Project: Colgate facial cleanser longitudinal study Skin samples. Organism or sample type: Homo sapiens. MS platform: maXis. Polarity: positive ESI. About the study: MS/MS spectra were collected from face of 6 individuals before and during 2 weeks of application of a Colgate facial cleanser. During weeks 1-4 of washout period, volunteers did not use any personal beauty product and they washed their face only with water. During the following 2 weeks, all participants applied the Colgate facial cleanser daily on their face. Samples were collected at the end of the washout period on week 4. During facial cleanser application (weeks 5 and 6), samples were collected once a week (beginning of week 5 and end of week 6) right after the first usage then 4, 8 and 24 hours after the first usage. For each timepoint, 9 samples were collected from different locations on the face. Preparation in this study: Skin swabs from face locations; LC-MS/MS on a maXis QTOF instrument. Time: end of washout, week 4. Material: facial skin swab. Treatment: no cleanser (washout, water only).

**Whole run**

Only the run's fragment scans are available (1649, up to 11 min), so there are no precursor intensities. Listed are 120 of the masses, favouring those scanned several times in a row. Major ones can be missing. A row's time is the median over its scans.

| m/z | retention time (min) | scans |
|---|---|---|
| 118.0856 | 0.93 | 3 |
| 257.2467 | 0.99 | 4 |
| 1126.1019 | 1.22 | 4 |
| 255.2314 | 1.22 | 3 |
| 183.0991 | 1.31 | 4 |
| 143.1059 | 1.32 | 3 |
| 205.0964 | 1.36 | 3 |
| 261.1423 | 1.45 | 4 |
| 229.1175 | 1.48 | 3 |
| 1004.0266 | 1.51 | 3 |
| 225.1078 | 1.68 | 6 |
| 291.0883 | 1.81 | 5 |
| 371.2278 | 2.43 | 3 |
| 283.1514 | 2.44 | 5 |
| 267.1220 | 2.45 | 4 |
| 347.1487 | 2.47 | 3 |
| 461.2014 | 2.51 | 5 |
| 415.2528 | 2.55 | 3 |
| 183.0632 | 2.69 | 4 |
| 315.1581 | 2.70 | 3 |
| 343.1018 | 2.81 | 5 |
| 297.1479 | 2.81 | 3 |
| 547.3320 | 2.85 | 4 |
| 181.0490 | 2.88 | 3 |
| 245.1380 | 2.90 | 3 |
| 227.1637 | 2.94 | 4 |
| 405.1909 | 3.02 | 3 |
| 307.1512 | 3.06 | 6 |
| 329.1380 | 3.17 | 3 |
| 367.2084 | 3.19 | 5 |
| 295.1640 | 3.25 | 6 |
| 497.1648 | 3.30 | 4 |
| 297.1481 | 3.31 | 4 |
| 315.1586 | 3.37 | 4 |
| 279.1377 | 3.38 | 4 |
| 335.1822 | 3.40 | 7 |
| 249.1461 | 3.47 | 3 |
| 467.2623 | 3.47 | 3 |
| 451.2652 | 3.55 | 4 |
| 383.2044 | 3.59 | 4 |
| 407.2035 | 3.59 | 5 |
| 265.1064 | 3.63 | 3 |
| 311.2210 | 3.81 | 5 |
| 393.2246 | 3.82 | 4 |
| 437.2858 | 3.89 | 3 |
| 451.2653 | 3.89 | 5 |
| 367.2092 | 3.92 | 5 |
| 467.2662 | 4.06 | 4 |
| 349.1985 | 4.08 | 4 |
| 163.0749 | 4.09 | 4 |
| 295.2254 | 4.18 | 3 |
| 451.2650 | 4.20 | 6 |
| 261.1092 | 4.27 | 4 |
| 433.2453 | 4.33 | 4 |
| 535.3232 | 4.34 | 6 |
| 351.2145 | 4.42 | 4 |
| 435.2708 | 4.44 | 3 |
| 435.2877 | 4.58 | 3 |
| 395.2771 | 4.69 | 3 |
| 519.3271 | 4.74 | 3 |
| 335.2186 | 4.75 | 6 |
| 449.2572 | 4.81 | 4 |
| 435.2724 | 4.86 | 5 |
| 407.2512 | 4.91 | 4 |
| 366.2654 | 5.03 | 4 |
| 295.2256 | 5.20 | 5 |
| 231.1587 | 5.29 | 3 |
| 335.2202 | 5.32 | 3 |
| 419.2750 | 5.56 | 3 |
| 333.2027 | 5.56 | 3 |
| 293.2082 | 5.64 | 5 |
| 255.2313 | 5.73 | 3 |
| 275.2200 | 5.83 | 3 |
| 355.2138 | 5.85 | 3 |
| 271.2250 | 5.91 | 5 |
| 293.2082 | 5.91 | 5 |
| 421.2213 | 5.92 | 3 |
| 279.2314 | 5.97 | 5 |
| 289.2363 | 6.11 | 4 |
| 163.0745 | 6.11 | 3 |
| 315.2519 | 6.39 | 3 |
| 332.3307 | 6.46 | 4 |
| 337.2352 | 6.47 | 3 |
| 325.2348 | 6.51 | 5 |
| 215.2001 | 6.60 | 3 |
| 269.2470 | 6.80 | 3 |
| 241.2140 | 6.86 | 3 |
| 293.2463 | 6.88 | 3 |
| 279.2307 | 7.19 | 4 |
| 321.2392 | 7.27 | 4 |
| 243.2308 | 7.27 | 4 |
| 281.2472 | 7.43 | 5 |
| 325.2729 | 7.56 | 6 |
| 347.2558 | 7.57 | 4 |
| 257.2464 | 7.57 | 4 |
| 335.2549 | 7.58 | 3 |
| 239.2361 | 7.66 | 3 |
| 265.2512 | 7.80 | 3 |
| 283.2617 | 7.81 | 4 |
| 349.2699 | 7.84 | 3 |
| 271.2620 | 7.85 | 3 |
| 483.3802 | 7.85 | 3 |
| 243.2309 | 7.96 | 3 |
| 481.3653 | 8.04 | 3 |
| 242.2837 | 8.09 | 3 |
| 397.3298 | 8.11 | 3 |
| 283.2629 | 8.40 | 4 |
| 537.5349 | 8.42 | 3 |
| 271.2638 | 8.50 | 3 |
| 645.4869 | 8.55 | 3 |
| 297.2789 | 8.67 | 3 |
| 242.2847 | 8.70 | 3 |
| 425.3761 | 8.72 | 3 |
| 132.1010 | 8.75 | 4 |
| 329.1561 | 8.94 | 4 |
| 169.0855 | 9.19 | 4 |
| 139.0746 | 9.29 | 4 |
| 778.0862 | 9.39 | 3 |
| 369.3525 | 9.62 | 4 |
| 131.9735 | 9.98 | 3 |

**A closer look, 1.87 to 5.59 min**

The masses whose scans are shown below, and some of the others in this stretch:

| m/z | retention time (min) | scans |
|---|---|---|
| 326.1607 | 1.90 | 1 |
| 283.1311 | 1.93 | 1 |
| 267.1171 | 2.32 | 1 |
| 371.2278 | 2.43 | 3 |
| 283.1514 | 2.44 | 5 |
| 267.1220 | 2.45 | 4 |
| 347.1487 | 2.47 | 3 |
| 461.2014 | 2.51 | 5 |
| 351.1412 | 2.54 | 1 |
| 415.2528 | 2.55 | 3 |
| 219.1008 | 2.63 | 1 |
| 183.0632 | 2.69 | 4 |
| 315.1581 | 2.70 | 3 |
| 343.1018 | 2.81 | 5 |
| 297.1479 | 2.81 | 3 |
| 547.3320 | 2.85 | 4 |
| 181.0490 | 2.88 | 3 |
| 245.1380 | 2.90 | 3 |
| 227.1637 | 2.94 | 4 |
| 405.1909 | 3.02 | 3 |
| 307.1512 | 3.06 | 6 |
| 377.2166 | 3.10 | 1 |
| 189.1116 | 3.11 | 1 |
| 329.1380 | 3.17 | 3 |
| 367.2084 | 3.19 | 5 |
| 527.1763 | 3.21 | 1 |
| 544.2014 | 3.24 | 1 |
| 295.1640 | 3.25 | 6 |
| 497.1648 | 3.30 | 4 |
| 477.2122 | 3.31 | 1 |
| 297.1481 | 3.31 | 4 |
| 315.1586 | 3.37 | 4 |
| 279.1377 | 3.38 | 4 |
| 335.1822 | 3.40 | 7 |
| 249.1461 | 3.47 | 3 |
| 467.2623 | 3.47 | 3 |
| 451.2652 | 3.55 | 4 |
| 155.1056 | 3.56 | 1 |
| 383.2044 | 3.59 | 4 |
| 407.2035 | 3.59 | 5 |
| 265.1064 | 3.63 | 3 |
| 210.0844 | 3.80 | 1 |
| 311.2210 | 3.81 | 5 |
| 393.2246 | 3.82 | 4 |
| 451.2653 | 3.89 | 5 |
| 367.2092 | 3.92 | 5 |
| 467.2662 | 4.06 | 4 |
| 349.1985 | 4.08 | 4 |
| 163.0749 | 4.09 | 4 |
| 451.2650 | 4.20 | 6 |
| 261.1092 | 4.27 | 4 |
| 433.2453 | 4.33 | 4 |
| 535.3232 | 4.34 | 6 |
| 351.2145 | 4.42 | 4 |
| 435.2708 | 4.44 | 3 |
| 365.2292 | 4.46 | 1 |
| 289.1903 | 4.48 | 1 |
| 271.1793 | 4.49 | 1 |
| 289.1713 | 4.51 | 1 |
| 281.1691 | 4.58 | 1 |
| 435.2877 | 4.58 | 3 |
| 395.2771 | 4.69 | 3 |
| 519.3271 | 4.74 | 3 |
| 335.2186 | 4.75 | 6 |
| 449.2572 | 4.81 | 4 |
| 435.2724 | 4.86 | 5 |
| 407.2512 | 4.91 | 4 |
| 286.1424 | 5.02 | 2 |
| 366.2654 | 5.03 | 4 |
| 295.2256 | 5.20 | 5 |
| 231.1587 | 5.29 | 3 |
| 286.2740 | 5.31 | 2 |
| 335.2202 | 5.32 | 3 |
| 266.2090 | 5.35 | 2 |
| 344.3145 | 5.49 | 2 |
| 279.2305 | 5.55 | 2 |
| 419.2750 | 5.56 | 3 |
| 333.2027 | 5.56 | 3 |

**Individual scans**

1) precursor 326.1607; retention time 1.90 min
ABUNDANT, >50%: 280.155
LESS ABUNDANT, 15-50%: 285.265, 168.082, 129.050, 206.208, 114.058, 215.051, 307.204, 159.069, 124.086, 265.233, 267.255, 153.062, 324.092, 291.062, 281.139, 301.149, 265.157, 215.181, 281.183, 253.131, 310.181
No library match. No formula scored well. Precursor loses CH3NO to 281.139, CH2O2 to 280.155.

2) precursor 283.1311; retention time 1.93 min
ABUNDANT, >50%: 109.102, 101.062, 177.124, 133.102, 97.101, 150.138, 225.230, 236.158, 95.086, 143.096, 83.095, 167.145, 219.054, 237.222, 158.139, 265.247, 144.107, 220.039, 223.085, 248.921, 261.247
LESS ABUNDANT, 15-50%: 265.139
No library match. No formula scored well. Fragments with one fitting formula: 133.102 C10H13+, 109.102 C8H13+, 97.101 C7H13+, 95.086 C7H11+.

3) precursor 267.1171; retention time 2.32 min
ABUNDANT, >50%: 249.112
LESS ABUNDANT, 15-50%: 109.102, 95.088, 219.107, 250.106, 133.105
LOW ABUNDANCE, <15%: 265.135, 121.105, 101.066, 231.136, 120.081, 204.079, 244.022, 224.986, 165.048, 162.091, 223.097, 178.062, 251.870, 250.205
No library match. No formula scored well. Fragments with one fitting formula: 120.081 C8H10N+, 109.102 C8H13+.

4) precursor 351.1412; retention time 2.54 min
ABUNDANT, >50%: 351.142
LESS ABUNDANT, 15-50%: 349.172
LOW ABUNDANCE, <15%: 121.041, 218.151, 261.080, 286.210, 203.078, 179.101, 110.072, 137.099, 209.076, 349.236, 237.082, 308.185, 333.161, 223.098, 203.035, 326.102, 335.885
Tentative composition C16H24NaO7+. Another ion of the same compound would help confirm this.

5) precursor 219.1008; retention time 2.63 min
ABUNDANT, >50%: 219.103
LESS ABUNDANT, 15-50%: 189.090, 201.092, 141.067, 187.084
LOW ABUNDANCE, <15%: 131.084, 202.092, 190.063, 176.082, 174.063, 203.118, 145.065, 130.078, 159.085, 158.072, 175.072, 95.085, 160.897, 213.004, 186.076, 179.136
Ion formula C13H15O3+; adduct and structure open. Estimated probability 0.99.
Peak formulas, by exact mass: 219.103 = precursor | 201.092 = C13H13O2+ | 189.090 = C12H13O2+ | 145.065 = C10H9O+ | 131.084 = C10H11+ | 95.085 = C7H11+
Possible structures for C13H16O4 [M+H-H2O]+ (probability): 18% CC(=O)c1ccc2c(c1)C(O)C(C(C)(C)O)O2 | 82% other

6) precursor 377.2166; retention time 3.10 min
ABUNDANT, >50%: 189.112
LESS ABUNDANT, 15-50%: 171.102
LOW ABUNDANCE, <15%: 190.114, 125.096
Ion formula C18H33O8+; adduct and structure open. Estimated probability 1.00. Class: Fatty Acyls.
Peak formulas, by exact mass: 189.112 = C9H17O4+ | 171.102 = C9H15O3+ | 125.096 = C8H13O+

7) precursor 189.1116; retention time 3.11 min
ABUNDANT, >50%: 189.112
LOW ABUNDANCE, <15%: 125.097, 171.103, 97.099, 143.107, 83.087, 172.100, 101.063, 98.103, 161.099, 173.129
Neutral formula C9H16O4 ([M+H]+); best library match Azelaic acid, SMILES O=C(O)CCCCCCCC(=O)O. In shorthand, FA 9:1;O2.
Peak formulas, by exact mass: 189.112 = precursor | 171.103 = C9H15O3+ | 143.107 = C8H15O2+ | 125.097 = C8H13O+

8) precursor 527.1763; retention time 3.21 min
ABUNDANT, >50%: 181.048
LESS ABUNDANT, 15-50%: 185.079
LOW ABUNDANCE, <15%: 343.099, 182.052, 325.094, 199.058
Tentatively COc1cc(C(=O)OCC2OC(Oc3cc(OC)c(OC)c(OC)c3)C(O)C(O)C2O)cc(OC)c1O or a related isomer (C24H30O13, [M+H]+). Estimated probability 0.53.
Peak formulas, by exact mass: 343.099 = C15H19O9+ | 325.094 = C15H17O8+ | 185.079 = C9H13O4+ | 181.048 = C9H9O4+
Possible structures for C24H30O13 [M+H]+ (probability): 12% COc1cc(C(=O)OCC2OC(Oc3cc(OC)c(OC)c(OC)c3)C(O)C(O)C2O)cc(OC)c1O | 4% COc1cc(OC)c(OC2OC(COC(=O)c3cc(OC)c(O)c(OC)c3)C(O)C(O)C2O)c(OC)c1 (in silico) | 84% other

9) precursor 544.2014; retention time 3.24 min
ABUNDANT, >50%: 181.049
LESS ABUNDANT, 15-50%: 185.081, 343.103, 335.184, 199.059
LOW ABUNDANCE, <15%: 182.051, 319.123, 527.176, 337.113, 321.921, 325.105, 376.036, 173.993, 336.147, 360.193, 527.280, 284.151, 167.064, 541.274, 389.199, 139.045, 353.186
Appears at about the same time as scan 8, and together they fit one molecule, C24H30O13, as [M+H]+ there and [M+NH4]+ here. So this ion is probably C24H34NO13+.
Peak formulas, by exact mass: 527.176 = C24H31O13+ | 343.103 = C15H19O9+ | 337.113 = C13H21O10+ | 335.184 = C19H27O5+ | 319.123 = C10H23O11+ | 284.151 = C14H22NO5+ | 199.059 = C9H11O5+ | 185.081 = C9H13O4+ | 181.049 = C9H9O4+

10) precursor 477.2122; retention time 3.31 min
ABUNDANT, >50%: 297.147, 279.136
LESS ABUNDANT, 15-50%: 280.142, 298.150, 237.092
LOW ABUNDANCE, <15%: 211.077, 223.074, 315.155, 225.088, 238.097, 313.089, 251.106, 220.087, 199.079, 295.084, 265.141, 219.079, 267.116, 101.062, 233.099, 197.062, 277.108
Likely formula C25H32O9 ([M+H]+, ion C25H33O9+). Estimated probability 0.96.
Peak formulas, by exact mass: 313.089 = C14H17O8+ | 297.147 = C19H21O3+ | 279.136 = C19H19O2+ | 277.108 = C15H17O5+ | 265.141 = C15H21O4+ | 251.106 = C17H15O2+ | 237.092 = C16H13O2+ | 223.074 = C15H11O2+ | 219.079 = C16H11O+

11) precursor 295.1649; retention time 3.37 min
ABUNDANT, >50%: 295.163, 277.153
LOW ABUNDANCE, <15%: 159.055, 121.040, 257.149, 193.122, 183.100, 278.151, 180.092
Likely formula C15H22N2O4 ([M+H]+, ion C15H23N2O4+). Estimated probability 0.84.
Peak formulas, by exact mass: 295.163 = precursor | 277.153 = C15H21N2O3+ | 257.149 = C12H21N2O4+ | 193.122 = C12H17O2+ | 183.100 = C10H15O3+ | 159.055 = C9H7N2O+ | 121.040 = C6H5N2O+

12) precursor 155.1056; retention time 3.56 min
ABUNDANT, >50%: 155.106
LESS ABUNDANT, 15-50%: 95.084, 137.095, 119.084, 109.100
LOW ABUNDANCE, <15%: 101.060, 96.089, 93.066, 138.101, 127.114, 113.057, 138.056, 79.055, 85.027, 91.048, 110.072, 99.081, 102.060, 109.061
Likely formula C9H14O2 ([M+H]+, ion C9H15O2+). Estimated probability 0.98.
Peak formulas, by exact mass: 155.106 = precursor | 137.095 = C9H13O+ | 109.100 = C8H13+ | 101.060 = C5H9O2+ | 99.081 = C6H11O+ | 95.084 = C7H11+ | 79.055 = C6H7+
Possible structures for C9H14O2 [M+H]+ (probability): 33% Octahydrocoumarin, trans-(-)-, O=C1CCC2CCCCC2O1 | 18% 5-pent-1-enyloxolan-2-one, CCCC=CC1CCC(=O)O1 | 5% 5-(3-methylbut-1-enyl)oxolan-2-one, CC(C)C=CC1CCC(=O)O1 | 3% 5-(2,2-dimethylcyclopropyl)oxolan-2-one, CC1(C)CC1C1CCC(=O)O1 | 41% other

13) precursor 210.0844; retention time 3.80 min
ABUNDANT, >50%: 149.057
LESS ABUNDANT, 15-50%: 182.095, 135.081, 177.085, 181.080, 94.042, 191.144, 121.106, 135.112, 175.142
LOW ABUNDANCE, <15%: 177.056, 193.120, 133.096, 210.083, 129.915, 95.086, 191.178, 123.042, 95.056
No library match. No formula scored well. Fragments with one fitting formula: 135.081 C9H11O+, 133.096 C5H13N2O2+.

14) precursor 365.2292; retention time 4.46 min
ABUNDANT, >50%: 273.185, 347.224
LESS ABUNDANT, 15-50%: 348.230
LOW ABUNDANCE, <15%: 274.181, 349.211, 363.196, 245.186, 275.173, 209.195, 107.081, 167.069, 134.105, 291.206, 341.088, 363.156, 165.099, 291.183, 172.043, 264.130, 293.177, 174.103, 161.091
Tentative composition C21H33O5+. This scan alone may not settle the call.

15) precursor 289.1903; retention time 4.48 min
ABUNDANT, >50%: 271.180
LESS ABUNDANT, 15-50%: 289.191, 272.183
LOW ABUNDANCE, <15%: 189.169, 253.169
Likely formula C17H24N2O2 ([M+H]+, ion C17H25N2O2+). Estimated probability 0.80.
Peak formulas, by exact mass: 289.191 = precursor | 271.180 = C17H23N2O+ | 253.169 = C17H21N2+

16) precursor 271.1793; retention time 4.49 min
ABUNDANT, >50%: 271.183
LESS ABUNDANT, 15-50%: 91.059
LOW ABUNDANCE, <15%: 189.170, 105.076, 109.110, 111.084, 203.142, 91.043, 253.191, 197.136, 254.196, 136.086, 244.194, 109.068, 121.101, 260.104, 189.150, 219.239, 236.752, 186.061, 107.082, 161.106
Tentative composition C17H23N2O+. Another ion of the same compound would help confirm this.

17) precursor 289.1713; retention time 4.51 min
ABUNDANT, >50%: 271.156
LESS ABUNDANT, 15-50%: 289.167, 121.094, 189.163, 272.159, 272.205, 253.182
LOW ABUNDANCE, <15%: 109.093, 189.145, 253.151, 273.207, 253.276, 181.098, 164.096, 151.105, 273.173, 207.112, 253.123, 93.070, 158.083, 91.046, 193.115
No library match. No formula scored well. Precursor loses 2 H2O to 253.151. Fragments with one fitting formula: 93.070 C7H9+.

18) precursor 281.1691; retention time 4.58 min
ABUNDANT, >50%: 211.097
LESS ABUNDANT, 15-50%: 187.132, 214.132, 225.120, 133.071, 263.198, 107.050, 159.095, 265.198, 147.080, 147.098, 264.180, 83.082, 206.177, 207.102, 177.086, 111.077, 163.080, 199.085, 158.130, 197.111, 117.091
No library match. No formula scored well. Fragments with one fitting formula: 107.050 C7H7O+.

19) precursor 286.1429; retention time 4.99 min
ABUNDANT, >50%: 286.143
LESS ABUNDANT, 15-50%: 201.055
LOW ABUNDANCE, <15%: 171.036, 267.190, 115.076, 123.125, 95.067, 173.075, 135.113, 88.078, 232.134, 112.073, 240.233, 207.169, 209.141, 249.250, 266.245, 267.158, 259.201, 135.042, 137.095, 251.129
Ion formula C17H20NO3+; adduct and structure open. Estimated probability 0.97.
Peak formulas, by exact mass: 286.143 = precursor | 232.134 = C14H18NO2+ | 201.055 = C12H9O3+ | 137.095 = C9H13O+ | 115.076 = C6H11O2+

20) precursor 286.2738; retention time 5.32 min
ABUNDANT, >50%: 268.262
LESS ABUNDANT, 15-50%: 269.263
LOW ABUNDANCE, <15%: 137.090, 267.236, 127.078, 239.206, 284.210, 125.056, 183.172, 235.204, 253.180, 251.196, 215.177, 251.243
Likely formula C17H35NO2 ([M+H]+, ion C17H36NO2+). Estimated probability 0.72.
Peak formulas, by exact mass: 268.262 = C17H34NO+

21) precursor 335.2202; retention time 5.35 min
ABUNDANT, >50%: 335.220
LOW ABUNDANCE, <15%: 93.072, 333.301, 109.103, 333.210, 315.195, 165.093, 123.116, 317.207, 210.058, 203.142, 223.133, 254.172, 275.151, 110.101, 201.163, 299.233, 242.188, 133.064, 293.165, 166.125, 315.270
Tentative composition C20H31O4+.

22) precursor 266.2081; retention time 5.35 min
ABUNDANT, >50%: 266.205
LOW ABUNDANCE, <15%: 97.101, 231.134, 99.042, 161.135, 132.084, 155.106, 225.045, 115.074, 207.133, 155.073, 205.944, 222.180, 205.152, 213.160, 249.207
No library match. No formula scored well. Precursor loses C3H9N to 207.133. Fragments with one fitting formula: 97.101 C7H13+.

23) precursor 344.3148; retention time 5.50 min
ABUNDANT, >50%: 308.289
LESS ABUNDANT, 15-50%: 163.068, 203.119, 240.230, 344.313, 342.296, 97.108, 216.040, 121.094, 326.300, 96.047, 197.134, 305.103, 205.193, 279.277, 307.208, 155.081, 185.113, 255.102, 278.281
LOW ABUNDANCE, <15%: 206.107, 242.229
Tentative composition C20H42NO3+. Much of the strong signal is not assigned to this ion.

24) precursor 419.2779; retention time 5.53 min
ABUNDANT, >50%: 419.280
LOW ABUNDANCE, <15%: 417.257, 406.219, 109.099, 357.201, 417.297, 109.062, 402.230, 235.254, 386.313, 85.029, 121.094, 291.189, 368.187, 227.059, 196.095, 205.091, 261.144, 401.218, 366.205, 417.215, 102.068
Tentative composition C25H39O5+. This scan alone may not settle the call.

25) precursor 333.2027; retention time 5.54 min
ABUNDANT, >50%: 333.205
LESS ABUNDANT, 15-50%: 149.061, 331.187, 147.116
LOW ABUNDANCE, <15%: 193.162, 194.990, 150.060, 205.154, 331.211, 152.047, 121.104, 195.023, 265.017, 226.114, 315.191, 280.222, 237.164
Tentative composition C20H29O4+. This scan alone may not settle the call.

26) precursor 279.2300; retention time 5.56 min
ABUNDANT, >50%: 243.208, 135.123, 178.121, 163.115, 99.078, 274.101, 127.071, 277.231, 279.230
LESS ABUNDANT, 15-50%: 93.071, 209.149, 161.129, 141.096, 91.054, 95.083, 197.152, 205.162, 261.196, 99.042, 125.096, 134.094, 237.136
Ion formula C18H31O2+; adduct and structure open. This scan alone may not settle the call. Much of the strong signal is not assigned to this ion.

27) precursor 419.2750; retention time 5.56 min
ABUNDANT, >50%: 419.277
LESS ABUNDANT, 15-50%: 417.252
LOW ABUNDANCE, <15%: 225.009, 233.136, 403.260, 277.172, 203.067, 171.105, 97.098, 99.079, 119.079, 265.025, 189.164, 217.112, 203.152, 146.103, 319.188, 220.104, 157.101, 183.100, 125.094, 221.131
Tentative composition C25H39O5+. This scan alone may not settle the call.

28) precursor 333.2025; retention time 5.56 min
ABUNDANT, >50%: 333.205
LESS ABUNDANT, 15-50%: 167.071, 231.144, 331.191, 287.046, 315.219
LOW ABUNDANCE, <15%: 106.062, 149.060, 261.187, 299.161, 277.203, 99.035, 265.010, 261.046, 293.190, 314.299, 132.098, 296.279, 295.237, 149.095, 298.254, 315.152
Tentative composition C20H29O4+. This scan alone may not settle the call.

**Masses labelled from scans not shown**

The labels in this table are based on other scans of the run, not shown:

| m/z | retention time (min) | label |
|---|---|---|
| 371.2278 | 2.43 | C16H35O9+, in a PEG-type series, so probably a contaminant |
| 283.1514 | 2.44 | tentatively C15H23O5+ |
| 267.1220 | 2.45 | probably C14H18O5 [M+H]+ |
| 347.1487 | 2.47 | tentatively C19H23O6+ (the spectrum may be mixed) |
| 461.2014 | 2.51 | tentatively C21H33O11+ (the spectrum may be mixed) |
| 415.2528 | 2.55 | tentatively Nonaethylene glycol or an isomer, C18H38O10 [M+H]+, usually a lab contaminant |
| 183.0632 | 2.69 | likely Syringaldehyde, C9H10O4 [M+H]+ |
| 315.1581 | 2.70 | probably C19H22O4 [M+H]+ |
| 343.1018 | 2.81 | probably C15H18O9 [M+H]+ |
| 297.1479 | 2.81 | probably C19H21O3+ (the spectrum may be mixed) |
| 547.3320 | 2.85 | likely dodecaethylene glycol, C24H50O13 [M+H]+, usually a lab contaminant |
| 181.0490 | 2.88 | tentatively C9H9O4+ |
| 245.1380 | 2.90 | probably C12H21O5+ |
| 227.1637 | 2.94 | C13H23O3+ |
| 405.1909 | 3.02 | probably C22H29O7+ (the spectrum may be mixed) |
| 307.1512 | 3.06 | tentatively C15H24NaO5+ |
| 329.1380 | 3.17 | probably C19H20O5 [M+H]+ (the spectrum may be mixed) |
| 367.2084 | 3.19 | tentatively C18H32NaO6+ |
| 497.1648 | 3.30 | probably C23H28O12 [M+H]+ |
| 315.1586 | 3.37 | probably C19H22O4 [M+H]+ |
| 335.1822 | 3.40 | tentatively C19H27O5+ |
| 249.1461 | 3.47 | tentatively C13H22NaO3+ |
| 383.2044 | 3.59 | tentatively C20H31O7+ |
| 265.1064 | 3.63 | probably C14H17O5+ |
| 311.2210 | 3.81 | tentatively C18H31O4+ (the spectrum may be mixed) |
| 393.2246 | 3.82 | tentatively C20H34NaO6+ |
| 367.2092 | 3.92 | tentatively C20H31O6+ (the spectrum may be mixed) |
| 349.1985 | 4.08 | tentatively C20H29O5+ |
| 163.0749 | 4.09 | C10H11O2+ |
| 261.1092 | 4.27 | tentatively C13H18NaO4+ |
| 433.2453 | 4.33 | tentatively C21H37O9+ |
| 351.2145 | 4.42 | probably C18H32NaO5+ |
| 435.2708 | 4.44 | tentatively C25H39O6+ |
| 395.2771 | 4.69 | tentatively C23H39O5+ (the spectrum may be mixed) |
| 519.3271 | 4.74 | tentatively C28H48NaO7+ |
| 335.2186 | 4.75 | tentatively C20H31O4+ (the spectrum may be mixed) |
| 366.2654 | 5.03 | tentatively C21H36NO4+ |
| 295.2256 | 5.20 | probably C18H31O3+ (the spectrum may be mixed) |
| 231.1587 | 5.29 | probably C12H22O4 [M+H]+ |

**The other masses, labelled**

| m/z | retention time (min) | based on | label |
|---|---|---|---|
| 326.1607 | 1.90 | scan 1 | unlabelled |
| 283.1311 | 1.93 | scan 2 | unlabelled |
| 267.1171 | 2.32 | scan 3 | unlabelled |
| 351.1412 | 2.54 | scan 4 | tentatively C16H24NaO7+ |
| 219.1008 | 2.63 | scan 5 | C13H15O3+ |
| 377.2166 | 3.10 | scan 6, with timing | probably [2M+H]+ of the molecule that gives 189.1116 (putatively Azelaic acid) |
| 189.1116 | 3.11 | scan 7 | putatively Azelaic acid, C9H16O4 [M+H]+ |
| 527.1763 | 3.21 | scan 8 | tentatively COc1cc(C(=O)OCC2OC(Oc3cc(OC)c(OC)c(OC)c3)C(O)C(O)C2O)cc(OC)c1O or an isomer, C24H30O13 [M+H]+ |
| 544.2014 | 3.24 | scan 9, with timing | probably [M+NH4]+ of the molecule that gives 527.1763 (C24H30O13) |
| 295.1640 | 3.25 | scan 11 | probably C15H22N2O4 [M+H]+ |
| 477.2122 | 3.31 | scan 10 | probably C25H32O9 [M+H]+ |
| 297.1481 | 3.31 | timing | probably [M+H-H2O]+ of the molecule that gives 315.1586 (C19H22O4) |
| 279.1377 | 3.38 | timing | probably [M+H-2H2O]+ of the molecule that gives 315.1586 (C19H22O4) |
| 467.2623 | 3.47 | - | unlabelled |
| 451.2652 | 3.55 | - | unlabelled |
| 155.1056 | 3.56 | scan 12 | probably C9H14O2 [M+H]+ |
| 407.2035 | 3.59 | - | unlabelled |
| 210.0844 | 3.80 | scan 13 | unlabelled |
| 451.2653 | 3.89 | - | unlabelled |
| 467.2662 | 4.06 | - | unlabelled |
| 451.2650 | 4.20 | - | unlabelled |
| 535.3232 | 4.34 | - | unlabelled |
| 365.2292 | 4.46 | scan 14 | tentatively C21H33O5+ |
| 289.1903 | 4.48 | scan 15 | probably C17H24N2O2 [M+H]+ |
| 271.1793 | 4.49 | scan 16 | tentatively C17H23N2O+ |
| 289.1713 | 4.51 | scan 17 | unlabelled |
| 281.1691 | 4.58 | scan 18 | unlabelled |
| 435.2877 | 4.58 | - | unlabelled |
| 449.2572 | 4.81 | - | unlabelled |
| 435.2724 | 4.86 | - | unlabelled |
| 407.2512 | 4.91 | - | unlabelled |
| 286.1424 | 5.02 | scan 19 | C17H20NO3+ |
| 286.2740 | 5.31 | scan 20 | probably C17H35NO2 [M+H]+ |
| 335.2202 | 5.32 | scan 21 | tentatively C20H31O4+ |
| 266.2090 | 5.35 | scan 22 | unlabelled |
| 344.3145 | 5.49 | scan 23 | tentatively C20H42NO3+ (the spectrum may be mixed) |
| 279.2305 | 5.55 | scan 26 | probably C18H31O2+ (the spectrum may be mixed) |
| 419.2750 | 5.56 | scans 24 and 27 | tentatively C25H39O5+ |
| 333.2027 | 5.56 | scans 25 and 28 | tentatively C20H29O4+ |

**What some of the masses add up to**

- At 3.11 min, 2 masses probably come from one molecule, putatively Azelaic acid (C9H16O4): 189.1116 [M+H]+ and 377.2166 [2M+H]+.
- At 3.21 min, 2 masses probably come from one molecule, tentatively COc1cc(C(=O)OCC2OC(Oc3cc(OC)c(OC)c(OC)c3)C(O)C(O)C2O)cc(OC)c1O or an isomer (C24H30O13): 527.1763 [M+H]+ and 544.2014 [M+NH4]+.
- At 3.37 min, 3 masses probably come from one molecule, C19H22O4: 315.1586 [M+H]+, 297.1481 [M+H-H2O]+ and 279.1377 [M+H-2H2O]+.